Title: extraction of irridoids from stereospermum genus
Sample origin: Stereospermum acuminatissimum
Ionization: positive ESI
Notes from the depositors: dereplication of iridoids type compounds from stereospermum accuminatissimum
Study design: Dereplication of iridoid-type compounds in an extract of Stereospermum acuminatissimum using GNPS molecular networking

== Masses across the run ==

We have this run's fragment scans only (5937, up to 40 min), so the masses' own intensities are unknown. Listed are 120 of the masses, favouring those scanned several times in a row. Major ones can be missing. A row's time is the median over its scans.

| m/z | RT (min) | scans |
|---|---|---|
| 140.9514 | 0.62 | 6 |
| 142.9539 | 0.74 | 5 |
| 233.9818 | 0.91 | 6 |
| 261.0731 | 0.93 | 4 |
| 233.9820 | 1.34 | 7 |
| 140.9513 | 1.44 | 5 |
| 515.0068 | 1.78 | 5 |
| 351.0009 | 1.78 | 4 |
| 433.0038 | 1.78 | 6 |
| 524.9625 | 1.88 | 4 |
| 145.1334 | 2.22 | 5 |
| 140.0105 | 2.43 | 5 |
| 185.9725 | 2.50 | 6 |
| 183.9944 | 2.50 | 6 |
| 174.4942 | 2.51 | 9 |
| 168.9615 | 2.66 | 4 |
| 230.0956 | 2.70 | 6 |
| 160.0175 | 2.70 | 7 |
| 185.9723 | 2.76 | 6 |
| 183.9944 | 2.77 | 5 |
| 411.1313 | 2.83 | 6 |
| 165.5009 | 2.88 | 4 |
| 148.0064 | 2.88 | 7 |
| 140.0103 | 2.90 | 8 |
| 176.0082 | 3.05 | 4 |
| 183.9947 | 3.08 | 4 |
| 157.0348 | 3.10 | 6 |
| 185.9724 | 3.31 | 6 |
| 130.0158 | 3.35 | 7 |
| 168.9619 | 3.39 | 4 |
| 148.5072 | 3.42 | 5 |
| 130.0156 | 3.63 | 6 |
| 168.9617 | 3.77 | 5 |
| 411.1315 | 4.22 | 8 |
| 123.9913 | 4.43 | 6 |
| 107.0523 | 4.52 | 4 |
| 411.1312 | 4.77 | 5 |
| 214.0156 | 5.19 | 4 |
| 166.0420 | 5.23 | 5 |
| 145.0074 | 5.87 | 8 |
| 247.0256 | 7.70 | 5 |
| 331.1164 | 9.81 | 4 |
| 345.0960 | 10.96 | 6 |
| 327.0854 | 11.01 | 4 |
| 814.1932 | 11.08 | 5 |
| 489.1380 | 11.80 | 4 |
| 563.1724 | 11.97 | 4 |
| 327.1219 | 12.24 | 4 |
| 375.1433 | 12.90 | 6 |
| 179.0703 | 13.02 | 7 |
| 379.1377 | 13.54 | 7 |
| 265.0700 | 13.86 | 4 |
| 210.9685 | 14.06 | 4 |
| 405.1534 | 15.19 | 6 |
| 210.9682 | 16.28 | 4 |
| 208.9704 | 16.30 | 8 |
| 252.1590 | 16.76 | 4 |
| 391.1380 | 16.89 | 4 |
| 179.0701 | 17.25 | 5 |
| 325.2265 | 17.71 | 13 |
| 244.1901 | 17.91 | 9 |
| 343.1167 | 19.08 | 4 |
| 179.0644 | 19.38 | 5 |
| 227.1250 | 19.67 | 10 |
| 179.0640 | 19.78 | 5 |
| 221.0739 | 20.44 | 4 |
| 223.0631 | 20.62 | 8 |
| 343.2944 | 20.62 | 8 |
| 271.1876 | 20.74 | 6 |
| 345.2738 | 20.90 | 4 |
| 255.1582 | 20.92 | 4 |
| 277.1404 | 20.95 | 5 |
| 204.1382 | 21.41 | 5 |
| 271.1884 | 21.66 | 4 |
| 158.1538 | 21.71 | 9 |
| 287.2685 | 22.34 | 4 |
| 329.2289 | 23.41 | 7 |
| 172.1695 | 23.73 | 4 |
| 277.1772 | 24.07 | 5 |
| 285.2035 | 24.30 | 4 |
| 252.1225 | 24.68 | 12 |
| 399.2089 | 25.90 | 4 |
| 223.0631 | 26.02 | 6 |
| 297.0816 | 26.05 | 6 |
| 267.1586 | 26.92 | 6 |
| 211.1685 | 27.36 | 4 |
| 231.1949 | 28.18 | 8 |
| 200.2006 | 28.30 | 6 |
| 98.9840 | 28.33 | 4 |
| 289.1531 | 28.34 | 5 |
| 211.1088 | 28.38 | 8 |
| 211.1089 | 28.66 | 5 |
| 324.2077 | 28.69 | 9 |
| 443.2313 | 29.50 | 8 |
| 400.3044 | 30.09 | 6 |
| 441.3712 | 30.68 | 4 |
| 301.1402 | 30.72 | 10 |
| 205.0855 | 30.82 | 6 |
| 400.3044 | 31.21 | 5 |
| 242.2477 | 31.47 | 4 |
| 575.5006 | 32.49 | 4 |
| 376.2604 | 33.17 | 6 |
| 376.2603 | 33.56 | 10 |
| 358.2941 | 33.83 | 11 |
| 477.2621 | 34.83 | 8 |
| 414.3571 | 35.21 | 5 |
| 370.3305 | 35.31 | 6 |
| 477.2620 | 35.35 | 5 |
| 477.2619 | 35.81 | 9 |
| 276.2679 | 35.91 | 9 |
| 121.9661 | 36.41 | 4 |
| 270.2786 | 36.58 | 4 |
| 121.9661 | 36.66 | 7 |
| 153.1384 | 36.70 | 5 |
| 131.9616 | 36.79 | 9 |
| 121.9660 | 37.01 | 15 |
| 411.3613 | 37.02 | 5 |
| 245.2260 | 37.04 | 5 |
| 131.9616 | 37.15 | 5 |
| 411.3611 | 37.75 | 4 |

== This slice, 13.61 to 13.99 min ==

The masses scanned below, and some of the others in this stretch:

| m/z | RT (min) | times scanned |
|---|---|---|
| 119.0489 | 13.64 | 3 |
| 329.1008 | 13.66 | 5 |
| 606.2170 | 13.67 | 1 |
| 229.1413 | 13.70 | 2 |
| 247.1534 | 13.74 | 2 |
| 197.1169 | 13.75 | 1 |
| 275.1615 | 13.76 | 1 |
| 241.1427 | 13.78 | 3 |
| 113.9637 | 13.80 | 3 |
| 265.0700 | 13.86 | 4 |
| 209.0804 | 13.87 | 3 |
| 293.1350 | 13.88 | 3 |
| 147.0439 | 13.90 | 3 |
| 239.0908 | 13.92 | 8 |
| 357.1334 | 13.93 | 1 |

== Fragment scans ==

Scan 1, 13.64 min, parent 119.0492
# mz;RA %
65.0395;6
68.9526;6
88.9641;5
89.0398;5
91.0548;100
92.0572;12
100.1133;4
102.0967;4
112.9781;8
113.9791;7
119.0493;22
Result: C8H7O+; most likely C8H6O as [M+H]+. No structure assigned. This scan alone may not settle the call.
Fragment ions:
- m/z 119.0493 precursor
- m/z 91.0548 C7H7+
- m/z 65.0395 C5H5+
Chance of each structure for C8H6O [M+H]+:
- 15% Benzofuran, c1ccc2occc2c1
- 6% Isobenzofuran, c1ccc2cocc2c1
- 79% something else

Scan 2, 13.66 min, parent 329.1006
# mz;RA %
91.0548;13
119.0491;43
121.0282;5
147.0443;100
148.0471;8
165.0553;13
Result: Best ion formula, uncertain: C18H17O6+.
Fragment ions:
- m/z 165.0553 C9H9O3+
- m/z 147.0443 C9H7O2+
- m/z 121.0282 C7H5O2+
- m/z 119.0491 C8H7O+
- m/z 91.0548 C7H7+

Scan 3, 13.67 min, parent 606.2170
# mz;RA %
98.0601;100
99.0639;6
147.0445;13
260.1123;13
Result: By mass alone: 98.0601 C5H8NO+. No formula scored well. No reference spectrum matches.

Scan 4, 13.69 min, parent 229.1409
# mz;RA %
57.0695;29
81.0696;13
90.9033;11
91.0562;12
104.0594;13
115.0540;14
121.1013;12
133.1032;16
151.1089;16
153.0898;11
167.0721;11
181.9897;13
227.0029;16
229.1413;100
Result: By mass alone: 57.0695 C4H9+. No formula scored well. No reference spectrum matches.

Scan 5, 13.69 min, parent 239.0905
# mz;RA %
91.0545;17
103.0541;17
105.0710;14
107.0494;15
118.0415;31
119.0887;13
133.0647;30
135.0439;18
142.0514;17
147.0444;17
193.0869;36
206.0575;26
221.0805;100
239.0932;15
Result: Composition C12H15O5+; not identified further.
Fragment ions:
- m/z 239.0932 precursor
- m/z 221.0805 C12H13O4+
- m/z 206.0575 C11H10O4+•
- m/z 193.0869 C11H13O3+
- m/z 147.0444 C9H7O2+
- m/z 135.0439 C8H7O2+
- m/z 133.0647 C9H9O+
- m/z 118.0415 C8H6O+•
- m/z 107.0494 C7H7O+
- m/z 103.0541 C8H7+
- m/z 91.0545 C7H7+

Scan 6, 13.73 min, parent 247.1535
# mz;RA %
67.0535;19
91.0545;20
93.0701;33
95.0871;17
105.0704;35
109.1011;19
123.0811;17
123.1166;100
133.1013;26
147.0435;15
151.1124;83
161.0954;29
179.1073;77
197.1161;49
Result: C12H23O5+; most likely C12H22O5 as [M+H]+. No structure assigned.
Fragment ions:
- m/z 179.1073 C11H15O2+
- m/z 161.0954 C11H13O+
- m/z 151.1124 C10H15O+
- m/z 133.1013 C10H13+
- m/z 123.1166 C9H15+
- m/z 123.0811 C8H11O+
- m/z 109.1011 C8H13+
- m/z 105.0704 C8H9+
- m/z 93.0701 C7H9+
- m/z 91.0545 C7H7+
- m/z 67.0535 C5H7+

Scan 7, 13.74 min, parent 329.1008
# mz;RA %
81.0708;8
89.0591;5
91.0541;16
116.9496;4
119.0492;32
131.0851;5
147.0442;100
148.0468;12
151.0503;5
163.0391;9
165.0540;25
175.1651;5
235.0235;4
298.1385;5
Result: Composition C18H17O6+; not identified further.
Fragment ions:
- m/z 235.0235 C11H7O6+
- m/z 165.0540 C9H9O3+
- m/z 163.0391 C9H7O3+
- m/z 147.0442 C9H7O2+
- m/z 131.0851 C10H11+
- m/z 119.0492 C8H7O+
- m/z 91.0541 C7H7+
- m/z 89.0591 C4H9O2+
- m/z 81.0708 C6H9+

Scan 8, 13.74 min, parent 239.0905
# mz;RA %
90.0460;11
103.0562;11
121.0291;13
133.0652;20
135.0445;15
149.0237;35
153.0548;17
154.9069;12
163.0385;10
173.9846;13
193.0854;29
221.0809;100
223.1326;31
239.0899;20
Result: Composition C12H15O5+; not identified further.
Fragment ions:
- m/z 239.0899 precursor
- m/z 221.0809 C12H13O4+
- m/z 193.0854 C11H13O3+
- m/z 163.0385 C9H7O3+
- m/z 153.0548 C8H9O3+
- m/z 149.0237 C8H5O3+
- m/z 135.0445 C8H7O2+
- m/z 133.0652 C9H9O+
- m/z 121.0291 C7H5O2+
- m/z 90.0460 C7H6+•

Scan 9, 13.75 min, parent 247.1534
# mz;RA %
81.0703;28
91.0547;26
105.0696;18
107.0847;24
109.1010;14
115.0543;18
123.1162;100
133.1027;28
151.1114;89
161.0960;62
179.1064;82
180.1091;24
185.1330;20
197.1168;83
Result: C12H23O5+; most likely C12H22O5 as [M+H]+. No structure assigned.
Fragment ions:
- m/z 197.1168 C11H17O3+
- m/z 179.1064 C11H15O2+
- m/z 161.0960 C11H13O+
- m/z 151.1114 C10H15O+
- m/z 123.1162 C9H15+
- m/z 115.0543 C9H7+
- m/z 109.1010 C8H13+
- m/z 107.0847 C8H11+
- m/z 105.0696 C8H9+
- m/z 91.0547 C7H7+
- m/z 81.0703 C6H9+

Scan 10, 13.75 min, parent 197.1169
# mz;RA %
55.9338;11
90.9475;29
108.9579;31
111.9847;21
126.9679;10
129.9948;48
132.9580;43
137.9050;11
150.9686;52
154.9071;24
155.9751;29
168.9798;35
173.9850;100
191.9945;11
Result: Best ion formula, uncertain: C11H17O3+. May be an in-source fragment. Some main peaks are unassigned, so the spectrum may be mixed.

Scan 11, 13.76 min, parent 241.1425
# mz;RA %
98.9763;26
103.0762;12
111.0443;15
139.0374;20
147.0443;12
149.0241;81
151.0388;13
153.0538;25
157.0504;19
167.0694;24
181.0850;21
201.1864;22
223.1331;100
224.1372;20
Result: Composition C13H21O4+; not identified further.

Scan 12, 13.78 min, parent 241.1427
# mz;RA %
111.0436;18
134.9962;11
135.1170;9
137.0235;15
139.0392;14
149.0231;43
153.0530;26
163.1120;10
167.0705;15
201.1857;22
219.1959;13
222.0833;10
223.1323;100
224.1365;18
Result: C13H21O4+; most likely C13H20O4 as [M+H]+. No structure assigned.
Fragment ions:
- m/z 223.1323 C13H19O3+
- m/z 167.0705 C9H11O3+
- m/z 163.1120 C11H15O+
- m/z 139.0392 C7H7O3+
- m/z 135.1170 C10H15+
- m/z 111.0436 C6H7O2+

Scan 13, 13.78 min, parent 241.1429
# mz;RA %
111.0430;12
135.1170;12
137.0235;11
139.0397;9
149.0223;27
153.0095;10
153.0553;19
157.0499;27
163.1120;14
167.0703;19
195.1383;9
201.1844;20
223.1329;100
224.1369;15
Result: C13H21O4+; most likely C13H20O4 as [M+H]+. No structure assigned.
Fragment ions:
- m/z 223.1329 C13H19O3+
- m/z 195.1383 C12H19O2+
- m/z 167.0703 C9H11O3+
- m/z 163.1120 C11H15O+
- m/z 157.0499 C7H9O4+
- m/z 153.0553 C8H9O3+
- m/z 139.0397 C7H7O3+
- m/z 135.1170 C10H15+

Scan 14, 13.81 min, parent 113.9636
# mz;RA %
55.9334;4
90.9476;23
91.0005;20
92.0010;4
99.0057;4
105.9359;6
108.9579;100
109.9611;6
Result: Likely inorganic or metal-containing ion.

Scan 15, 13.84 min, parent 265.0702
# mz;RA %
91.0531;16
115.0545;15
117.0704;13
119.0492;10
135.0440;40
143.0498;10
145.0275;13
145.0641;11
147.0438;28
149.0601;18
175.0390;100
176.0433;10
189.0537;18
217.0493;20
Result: C13H13O6+; most likely C13H12O6 as [M+H]+. No structure assigned.
Fragment ions:
- m/z 217.0493 C12H9O4+
- m/z 175.0390 C10H7O3+
- m/z 149.0601 C9H9O2+
- m/z 147.0438 C9H7O2+
- m/z 145.0641 C10H9O+
- m/z 145.0275 C9H5O2+
- m/z 143.0498 C10H7O+
- m/z 135.0440 C8H7O2+
- m/z 119.0492 C8H7O+
- m/z 117.0704 C9H9+
- m/z 115.0545 C9H7+

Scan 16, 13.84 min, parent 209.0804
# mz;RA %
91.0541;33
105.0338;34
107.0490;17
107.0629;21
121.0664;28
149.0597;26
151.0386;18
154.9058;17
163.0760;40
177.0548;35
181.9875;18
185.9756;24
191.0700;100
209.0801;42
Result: Composition C11H13O4+; not identified further.
Fragment ions:
- m/z 209.0801 precursor
- m/z 191.0700 C11H11O3+
- m/z 177.0548 C10H9O3+
- m/z 163.0760 C10H11O2+
- m/z 151.0386 C8H7O3+
- m/z 149.0597 C9H9O2+
- m/z 107.0490 C7H7O+
- m/z 105.0338 C7H5O+
- m/z 91.0541 C7H7+

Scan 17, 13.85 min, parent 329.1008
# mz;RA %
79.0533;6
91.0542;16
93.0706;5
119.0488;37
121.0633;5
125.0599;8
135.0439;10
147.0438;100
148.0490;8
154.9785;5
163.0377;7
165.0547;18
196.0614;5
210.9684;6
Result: Composition C18H17O6+; not identified further. Class: Cinnamic acids and derivatives.
Fragment ions:
- m/z 165.0547 C9H9O3+
- m/z 147.0438 C9H7O2+
- m/z 135.0439 C8H7O2+
- m/z 125.0599 C7H9O2+
- m/z 119.0488 C8H7O+
- m/z 93.0706 C7H9+
- m/z 91.0542 C7H7+
- m/z 79.0533 C6H7+

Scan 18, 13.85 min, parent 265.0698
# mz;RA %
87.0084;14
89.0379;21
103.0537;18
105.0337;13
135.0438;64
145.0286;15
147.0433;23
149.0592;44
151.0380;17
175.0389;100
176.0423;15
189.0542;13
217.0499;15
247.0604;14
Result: C13H13O6+; most likely C13H12O6 as [M+H]+. No structure assigned.
Fragment ions:
- m/z 247.0604 C13H11O5+
- m/z 217.0499 C12H9O4+
- m/z 189.0542 C11H9O3+
- m/z 175.0389 C10H7O3+
- m/z 151.0380 C8H7O3+
- m/z 149.0592 C9H9O2+
- m/z 147.0433 C9H7O2+
- m/z 145.0286 C9H5O2+
- m/z 135.0438 C8H7O2+
- m/z 105.0337 C7H5O+
- m/z 103.0537 C8H7+
- m/z 89.0379 C7H5+
- m/z 87.0084 C3H3O3+

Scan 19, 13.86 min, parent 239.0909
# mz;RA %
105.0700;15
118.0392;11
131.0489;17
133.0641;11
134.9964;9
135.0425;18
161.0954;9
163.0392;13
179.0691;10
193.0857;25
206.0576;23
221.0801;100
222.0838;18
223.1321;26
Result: Composition C12H15O5+; not identified further.
Fragment ions:
- m/z 221.0801 C12H13O4+
- m/z 206.0576 C11H10O4+•
- m/z 193.0857 C11H13O3+
- m/z 163.0392 C9H7O3+
- m/z 161.0954 C11H13O+
- m/z 133.0641 C9H9O+
- m/z 131.0489 C9H7O+
- m/z 105.0700 C8H9+

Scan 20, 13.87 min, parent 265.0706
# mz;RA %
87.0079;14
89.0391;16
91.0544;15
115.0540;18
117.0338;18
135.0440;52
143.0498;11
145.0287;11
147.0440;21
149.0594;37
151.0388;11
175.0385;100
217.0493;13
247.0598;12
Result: C13H13O6+; most likely C13H12O6 as [M+H]+. No structure assigned.
Fragment ions:
- m/z 247.0598 C13H11O5+
- m/z 217.0493 C12H9O4+
- m/z 175.0385 C10H7O3+
- m/z 151.0388 C8H7O3+
- m/z 149.0594 C9H9O2+
- m/z 147.0440 C9H7O2+
- m/z 145.0287 C9H5O2+
- m/z 143.0498 C10H7O+
- m/z 135.0440 C8H7O2+
- m/z 117.0338 C8H5O+
- m/z 115.0540 C9H7+
- m/z 91.0544 C7H7+
- m/z 89.0391 C7H5+
- m/z 87.0079 C3H3O3+

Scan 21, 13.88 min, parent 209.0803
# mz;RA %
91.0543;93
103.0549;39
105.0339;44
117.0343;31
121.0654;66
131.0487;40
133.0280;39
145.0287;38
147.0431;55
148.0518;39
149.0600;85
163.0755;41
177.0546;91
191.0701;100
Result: C11H13O4+; most likely C11H12O4 as [M+H]+. No structure assigned.
Fragment ions:
- m/z 191.0701 C11H11O3+
- m/z 177.0546 C10H9O3+
- m/z 163.0755 C10H11O2+
- m/z 149.0600 C9H9O2+
- m/z 148.0518 C9H8O2+•
- m/z 147.0431 C9H7O2+
- m/z 145.0287 C9H5O2+
- m/z 133.0280 C8H5O2+
- m/z 131.0487 C9H7O+
- m/z 121.0654 C8H9O+
- m/z 117.0343 C8H5O+
- m/z 105.0339 C7H5O+
- m/z 103.0549 C8H7+
- m/z 91.0543 C7H7+
Chance of each structure for C11H12O4 [M+H]+:
- 33% Sinapaldehyde, COc1cc(C=CC=O)cc(OC)c1O
- 4% Methyl ferulate, COC(=O)C=Cc1ccc(O)c(OC)c1
- 63% something else

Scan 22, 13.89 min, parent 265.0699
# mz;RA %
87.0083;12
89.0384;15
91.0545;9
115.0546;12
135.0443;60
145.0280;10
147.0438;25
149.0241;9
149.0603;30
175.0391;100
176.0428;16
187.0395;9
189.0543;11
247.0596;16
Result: Composition C13H13O6+; not identified further.
Fragment ions:
- m/z 247.0596 C13H11O5+
- m/z 189.0543 C11H9O3+
- m/z 187.0395 C11H7O3+
- m/z 175.0391 C10H7O3+
- m/z 149.0603 C9H9O2+
- m/z 149.0241 C8H5O3+
- m/z 147.0438 C9H7O2+
- m/z 145.0280 C9H5O2+
- m/z 135.0443 C8H7O2+
- m/z 115.0546 C9H7+
- m/z 91.0545 C7H7+
- m/z 89.0384 C7H5+
- m/z 87.0083 C3H3O3+

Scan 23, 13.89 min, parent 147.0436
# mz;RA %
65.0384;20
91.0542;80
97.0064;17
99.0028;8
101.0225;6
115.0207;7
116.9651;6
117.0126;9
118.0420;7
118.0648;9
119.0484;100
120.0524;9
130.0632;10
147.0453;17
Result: Composition C9H7O2+; not identified further.
Fragment ions:
- m/z 147.0453 precursor
- m/z 119.0484 C8H7O+
- m/z 91.0542 C7H7+
- m/z 65.0384 C5H5+

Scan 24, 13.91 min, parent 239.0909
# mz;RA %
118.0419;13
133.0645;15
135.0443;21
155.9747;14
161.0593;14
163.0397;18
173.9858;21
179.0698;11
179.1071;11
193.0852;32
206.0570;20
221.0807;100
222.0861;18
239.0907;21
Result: Composition C12H15O5+; not identified further.
Fragment ions:
- m/z 239.0907 precursor
- m/z 221.0807 C12H13O4+
- m/z 206.0570 C11H10O4+•
- m/z 193.0852 C11H13O3+
- m/z 179.0698 C10H11O3+
- m/z 163.0397 C9H7O3+
- m/z 161.0593 C10H9O2+
- m/z 135.0443 C8H7O2+
- m/z 133.0645 C9H9O+
- m/z 118.0419 C8H6O+•

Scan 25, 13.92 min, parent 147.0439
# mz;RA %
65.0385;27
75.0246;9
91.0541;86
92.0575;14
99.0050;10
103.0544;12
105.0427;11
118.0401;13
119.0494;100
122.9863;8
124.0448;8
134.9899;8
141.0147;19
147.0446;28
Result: Composition C9H7O2+; not identified further.
Fragment ions:
- m/z 147.0446 precursor
- m/z 119.0494 C8H7O+
- m/z 103.0544 C8H7+
- m/z 91.0541 C7H7+
- m/z 65.0385 C5H5+

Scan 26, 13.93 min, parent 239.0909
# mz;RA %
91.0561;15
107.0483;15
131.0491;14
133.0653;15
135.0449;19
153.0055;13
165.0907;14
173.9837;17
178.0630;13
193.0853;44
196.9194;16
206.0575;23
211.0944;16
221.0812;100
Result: Composition C12H15O5+; not identified further.
Fragment ions:
- m/z 221.0812 C12H13O4+
- m/z 206.0575 C11H10O4+•
- m/z 193.0853 C11H13O3+
- m/z 178.0630 C10H10O3+•
- m/z 165.0907 C10H13O2+
- m/z 135.0449 C8H7O2+
- m/z 133.0653 C9H9O+
- m/z 131.0491 C9H7O+
- m/z 107.0483 C7H7O+

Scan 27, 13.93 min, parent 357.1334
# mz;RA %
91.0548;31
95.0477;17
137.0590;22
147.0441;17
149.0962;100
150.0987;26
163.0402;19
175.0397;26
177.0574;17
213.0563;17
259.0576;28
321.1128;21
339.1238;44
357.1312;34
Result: Neutral losses: H2O to 339.1238, 2 H2O to 321.1128. By mass alone: 149.0962 C10H13O+, 91.0548 C7H7+. No formula scored well. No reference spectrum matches.

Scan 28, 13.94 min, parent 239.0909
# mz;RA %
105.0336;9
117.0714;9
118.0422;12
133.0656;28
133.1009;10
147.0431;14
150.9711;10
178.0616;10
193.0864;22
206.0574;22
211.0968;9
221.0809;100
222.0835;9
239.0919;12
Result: C12H15O5+; most likely C12H14O5 as [M+H]+. No structure assigned.
Fragment ions:
- m/z 239.0919 precursor
- m/z 221.0809 C12H13O4+
- m/z 211.0968 C11H15O4+
- m/z 206.0574 C11H10O4+•
- m/z 193.0864 C11H13O3+
- m/z 178.0616 C10H10O3+•
- m/z 133.1009 C10H13+
- m/z 133.0656 C9H9O+
- m/z 118.0422 C8H6O+•
- m/z 105.0336 C7H5O+

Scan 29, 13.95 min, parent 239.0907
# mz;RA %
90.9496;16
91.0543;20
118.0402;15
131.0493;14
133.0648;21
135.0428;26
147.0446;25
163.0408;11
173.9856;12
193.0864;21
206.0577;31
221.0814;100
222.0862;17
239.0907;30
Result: Composition C12H15O5+; not identified further.
Fragment ions:
- m/z 239.0907 precursor
- m/z 221.0814 C12H13O4+
- m/z 206.0577 C11H10O4+•
- m/z 193.0864 C11H13O3+
- m/z 147.0446 C9H7O2+
- m/z 133.0648 C9H9O+
- m/z 131.0493 C9H7O+
- m/z 91.0543 C7H7+

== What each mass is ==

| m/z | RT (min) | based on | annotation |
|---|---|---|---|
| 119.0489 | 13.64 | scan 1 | probably C8H6O [M+H]+ |
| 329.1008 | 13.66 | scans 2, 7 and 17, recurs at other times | tentatively C18H17O6+ (perhaps background, or a peak's tail) |
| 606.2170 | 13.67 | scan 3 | not assigned |
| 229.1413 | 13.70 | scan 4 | not assigned |
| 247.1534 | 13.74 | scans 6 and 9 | probably C12H22O5 [M+H]+ |
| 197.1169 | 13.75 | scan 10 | tentatively C11H17O3+ (the spectrum may be mixed) |
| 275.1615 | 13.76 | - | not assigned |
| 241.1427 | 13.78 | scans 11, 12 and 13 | probably C13H20O4 [M+H]+ |
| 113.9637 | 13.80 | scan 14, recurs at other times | probably an inorganic or metal-containing ion (perhaps background, or a peak's tail) |
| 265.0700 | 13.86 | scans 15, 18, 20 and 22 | probably C13H12O6 [M+H]+ |
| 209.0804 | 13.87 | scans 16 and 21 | probably C11H12O4 [M+H]+ |
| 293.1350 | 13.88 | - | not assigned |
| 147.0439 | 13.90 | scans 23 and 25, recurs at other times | C9H7O2+ (perhaps background, or a peak's tail) |
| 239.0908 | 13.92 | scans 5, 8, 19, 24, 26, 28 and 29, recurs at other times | probably C12H14O5 [M+H]+ (perhaps background, or a peak's tail) |
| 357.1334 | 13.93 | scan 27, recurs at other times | not assigned (perhaps background, or a peak's tail) |